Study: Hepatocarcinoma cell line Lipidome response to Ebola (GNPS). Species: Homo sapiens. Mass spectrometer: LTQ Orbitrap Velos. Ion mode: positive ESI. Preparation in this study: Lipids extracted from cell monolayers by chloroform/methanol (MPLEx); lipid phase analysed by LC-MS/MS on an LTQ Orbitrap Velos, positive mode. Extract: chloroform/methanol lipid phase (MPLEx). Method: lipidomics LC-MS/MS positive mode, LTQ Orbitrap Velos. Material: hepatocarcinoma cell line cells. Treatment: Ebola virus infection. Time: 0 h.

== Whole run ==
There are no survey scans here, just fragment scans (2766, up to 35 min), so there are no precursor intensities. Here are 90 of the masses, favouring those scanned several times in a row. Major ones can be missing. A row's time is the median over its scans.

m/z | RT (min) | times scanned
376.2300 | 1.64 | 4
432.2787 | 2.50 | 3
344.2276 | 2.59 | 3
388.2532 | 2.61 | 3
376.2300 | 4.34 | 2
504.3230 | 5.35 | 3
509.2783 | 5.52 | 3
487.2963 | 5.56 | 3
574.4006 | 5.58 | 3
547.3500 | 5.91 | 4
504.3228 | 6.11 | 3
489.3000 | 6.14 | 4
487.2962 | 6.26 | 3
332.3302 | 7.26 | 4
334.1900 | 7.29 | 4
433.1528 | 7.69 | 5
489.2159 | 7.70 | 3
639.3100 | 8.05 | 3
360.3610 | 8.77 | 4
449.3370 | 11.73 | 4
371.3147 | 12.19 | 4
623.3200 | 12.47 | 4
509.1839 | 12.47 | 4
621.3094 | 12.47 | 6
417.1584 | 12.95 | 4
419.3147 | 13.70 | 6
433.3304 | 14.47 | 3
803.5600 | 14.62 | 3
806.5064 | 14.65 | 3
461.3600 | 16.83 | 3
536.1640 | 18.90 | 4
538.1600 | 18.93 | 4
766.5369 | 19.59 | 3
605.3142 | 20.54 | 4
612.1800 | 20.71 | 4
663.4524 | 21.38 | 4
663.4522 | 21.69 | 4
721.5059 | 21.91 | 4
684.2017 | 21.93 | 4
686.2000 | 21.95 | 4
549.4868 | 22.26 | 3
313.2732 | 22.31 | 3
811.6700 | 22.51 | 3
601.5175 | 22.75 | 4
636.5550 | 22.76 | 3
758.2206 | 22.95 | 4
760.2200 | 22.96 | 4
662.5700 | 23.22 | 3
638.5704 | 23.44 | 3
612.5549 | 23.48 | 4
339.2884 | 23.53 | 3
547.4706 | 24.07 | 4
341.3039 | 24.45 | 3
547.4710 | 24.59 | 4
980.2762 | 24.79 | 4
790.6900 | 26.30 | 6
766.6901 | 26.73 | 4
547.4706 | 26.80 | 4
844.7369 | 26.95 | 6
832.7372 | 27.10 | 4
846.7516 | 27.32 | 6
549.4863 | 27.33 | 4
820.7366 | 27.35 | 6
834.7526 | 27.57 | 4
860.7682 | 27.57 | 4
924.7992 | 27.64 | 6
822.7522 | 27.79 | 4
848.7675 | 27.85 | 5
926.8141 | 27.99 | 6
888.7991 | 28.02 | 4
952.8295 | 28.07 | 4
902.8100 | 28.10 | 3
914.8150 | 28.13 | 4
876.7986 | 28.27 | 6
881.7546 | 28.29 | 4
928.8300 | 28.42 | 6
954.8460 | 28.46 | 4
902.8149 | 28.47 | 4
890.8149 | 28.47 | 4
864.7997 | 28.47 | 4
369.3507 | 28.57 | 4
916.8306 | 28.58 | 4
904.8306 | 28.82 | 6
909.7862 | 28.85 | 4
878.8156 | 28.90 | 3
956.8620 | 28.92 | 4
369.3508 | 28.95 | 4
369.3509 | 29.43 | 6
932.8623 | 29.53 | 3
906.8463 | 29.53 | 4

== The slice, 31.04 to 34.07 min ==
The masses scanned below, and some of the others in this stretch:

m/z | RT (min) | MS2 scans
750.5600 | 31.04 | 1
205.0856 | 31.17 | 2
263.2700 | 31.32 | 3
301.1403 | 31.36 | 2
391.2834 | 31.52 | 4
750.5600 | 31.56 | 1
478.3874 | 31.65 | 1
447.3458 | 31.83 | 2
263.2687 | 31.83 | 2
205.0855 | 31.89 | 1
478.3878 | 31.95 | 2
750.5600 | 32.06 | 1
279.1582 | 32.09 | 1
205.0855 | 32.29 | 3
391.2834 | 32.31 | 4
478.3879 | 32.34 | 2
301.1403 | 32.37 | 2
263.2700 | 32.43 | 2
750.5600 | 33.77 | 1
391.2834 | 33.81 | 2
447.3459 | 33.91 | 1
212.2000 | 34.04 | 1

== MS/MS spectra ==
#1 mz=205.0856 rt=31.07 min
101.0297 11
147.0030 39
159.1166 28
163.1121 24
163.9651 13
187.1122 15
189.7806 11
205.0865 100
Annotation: Best ion formula, uncertain: C12H13O3+. This scan alone may not settle the call.

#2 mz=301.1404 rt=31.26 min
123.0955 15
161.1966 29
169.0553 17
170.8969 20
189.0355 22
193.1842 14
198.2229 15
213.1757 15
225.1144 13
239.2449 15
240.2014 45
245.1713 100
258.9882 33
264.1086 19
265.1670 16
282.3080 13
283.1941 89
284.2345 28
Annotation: Best ion formula, uncertain: C16H22NaO4+. This scan alone may not settle the call. Much of the strong signal is not assigned to this ion.

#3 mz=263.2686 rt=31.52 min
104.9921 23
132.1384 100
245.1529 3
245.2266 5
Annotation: Best ion formula, uncertain: C14H35N2O2+. (p = 0.74).
Peak assignments:
132.1384 C7H18NO+

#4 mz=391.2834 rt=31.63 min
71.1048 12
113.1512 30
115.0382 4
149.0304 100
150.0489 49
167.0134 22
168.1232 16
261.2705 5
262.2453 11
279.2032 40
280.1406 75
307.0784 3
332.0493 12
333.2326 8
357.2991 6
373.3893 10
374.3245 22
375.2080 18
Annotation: Best ion formula, uncertain: C24H39O4+. This scan alone may not settle the call. Much of the strong signal is not assigned to this ion.

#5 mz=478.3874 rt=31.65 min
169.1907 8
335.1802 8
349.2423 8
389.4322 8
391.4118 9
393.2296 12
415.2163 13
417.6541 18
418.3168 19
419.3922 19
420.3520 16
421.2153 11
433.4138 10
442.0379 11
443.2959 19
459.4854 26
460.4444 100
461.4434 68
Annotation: Best ion formula, uncertain: C29H52NO4+. This scan alone may not settle the call. Much of the strong signal is not assigned to this ion.

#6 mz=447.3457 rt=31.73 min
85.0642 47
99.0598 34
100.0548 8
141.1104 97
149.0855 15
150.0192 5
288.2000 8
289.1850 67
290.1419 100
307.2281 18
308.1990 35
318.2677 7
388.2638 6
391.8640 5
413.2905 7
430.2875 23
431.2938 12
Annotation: Best ion formula, uncertain: C28H47O4+. Much of the strong signal is not assigned to this ion.

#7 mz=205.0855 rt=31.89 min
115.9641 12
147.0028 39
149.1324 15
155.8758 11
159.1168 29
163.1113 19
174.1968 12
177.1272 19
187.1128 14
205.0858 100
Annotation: Reads as siloxane background ion. This scan alone may not settle the call. (p = 0.93)

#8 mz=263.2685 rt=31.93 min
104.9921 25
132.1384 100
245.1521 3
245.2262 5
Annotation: Best ion formula, uncertain: C14H35N2O2+. (p = 0.74).
Peak assignments:
132.1384 C7H18NO+

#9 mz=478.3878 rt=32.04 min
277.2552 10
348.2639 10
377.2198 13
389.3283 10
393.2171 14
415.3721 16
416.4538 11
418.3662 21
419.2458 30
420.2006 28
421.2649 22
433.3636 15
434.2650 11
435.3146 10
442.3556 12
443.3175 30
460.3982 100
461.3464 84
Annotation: The ion is C29H52NO4+. This scan alone may not settle the call. Much of the strong signal is not assigned to this ion.

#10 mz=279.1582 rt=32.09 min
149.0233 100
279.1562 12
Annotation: Likely formula C16H22O4 ([M+H]+, ion C16H23O4+). (p = 0.80). Class: Benzene and substituted derivatives.
Peak assignments:
279.1562 C16H23O4+ (precursor)
149.0233 C8H5O3+
Possible structures for C16H22O4 [M+H]+ (probability):
Dibutyl phthalate, CCCCOC(=O)c1ccccc1C(=O)OCCCC: 0.27
Diisobutyl phthalate, CC(C)COC(=O)c1ccccc1C(=O)OCC(C)C: 0.08
Octyl hydrogen phthalate, CCCCCCCCOC(=O)c1ccccc1C(=O)O: 0.06
not listed: 0.59

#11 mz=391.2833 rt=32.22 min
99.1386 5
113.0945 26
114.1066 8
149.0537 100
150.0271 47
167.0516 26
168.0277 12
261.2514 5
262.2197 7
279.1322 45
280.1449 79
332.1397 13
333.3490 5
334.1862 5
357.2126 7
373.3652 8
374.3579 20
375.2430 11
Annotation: Best ion formula, uncertain: C24H39O4+. Much of the strong signal is not assigned to this ion.

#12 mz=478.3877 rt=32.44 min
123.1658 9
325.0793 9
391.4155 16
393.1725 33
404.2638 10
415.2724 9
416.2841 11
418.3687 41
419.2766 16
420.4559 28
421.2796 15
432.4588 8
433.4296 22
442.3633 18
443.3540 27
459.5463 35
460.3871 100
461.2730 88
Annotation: Best ion formula, uncertain: C29H52NO4+. Much of the strong signal is not assigned to this ion.

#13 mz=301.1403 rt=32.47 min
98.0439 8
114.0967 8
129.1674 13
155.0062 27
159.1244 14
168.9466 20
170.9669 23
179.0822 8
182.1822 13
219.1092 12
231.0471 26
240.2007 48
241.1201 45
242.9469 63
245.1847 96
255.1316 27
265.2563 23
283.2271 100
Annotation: The ion is C16H22NaO4+. This scan alone may not settle the call. Much of the strong signal is not assigned to this ion.

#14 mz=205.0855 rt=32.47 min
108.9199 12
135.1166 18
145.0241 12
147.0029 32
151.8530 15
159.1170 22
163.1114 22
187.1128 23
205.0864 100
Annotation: The ion is C12H13O3+. This scan alone may not settle the call.

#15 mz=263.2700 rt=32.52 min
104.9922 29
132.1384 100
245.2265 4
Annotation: Best ion formula, uncertain: C14H35N2O2+. (p = 0.74).
Peak assignments:
132.1384 C7H18NO+

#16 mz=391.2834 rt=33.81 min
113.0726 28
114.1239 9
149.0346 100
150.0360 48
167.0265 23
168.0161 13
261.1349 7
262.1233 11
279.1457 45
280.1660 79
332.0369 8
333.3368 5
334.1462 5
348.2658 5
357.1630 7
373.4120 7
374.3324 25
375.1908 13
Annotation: Best ion formula, uncertain: C24H39O4+. This scan alone may not settle the call. Much of the strong signal is not assigned to this ion.

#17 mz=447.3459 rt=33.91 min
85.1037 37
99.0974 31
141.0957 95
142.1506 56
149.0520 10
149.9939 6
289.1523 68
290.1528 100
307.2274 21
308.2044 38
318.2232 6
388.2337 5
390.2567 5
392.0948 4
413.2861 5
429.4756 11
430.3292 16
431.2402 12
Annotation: Best ion formula, uncertain: C28H47O4+. Much of the strong signal is not assigned to this ion.

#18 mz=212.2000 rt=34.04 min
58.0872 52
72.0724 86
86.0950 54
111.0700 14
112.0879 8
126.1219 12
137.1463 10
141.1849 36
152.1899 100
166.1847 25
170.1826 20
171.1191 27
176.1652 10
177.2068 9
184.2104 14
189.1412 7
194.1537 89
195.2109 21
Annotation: Best ion formula, uncertain: C13H26NO+. This scan alone may not settle the call. Much of the strong signal is not assigned to this ion.

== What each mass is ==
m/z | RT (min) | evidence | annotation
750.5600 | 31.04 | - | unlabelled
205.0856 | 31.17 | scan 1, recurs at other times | tentatively C12H13O3+ (perhaps background, or a peak's tail)
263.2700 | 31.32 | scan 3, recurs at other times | tentatively C14H35N2O2+ (perhaps background, or a peak's tail)
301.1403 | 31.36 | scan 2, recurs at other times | tentatively C16H22NaO4+ (the spectrum may be mixed) (perhaps background, or a peak's tail)
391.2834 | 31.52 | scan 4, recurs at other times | tentatively C24H39O4+ (the spectrum may be mixed) (perhaps background, or a peak's tail)
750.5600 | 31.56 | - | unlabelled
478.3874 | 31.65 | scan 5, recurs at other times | tentatively C29H52NO4+ (the spectrum may be mixed) (perhaps background, or a peak's tail)
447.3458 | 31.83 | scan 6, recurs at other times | tentatively C28H47O4+ (the spectrum may be mixed) (perhaps background, or a peak's tail)
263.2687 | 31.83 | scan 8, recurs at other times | tentatively C14H35N2O2+ (perhaps background, or a peak's tail)
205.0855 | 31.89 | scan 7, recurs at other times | probably a siloxane background ion (perhaps background, or a peak's tail)
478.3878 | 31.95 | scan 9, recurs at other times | probably C29H52NO4+ (the spectrum may be mixed) (perhaps background, or a peak's tail)
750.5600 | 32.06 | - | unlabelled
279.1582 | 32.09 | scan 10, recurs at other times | probably C16H22O4 [M+H]+ (perhaps background, or a peak's tail)
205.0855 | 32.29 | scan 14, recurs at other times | probably C12H13O3+ (perhaps background, or a peak's tail)
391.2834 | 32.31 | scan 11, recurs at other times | tentatively C24H39O4+ (the spectrum may be mixed) (perhaps background, or a peak's tail)
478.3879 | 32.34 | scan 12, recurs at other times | tentatively C29H52NO4+ (the spectrum may be mixed) (perhaps background, or a peak's tail)
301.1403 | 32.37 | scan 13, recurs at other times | probably C16H22NaO4+ (the spectrum may be mixed) (perhaps background, or a peak's tail)
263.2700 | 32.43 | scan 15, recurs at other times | tentatively C14H35N2O2+ (perhaps background, or a peak's tail)
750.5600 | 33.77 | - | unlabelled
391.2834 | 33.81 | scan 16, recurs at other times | tentatively C24H39O4+ (the spectrum may be mixed) (perhaps background, or a peak's tail)
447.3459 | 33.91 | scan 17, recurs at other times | tentatively C28H47O4+ (the spectrum may be mixed) (perhaps background, or a peak's tail)
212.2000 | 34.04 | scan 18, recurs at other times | tentatively C13H26NO+ (the spectrum may be mixed) (perhaps background, or a peak's tail)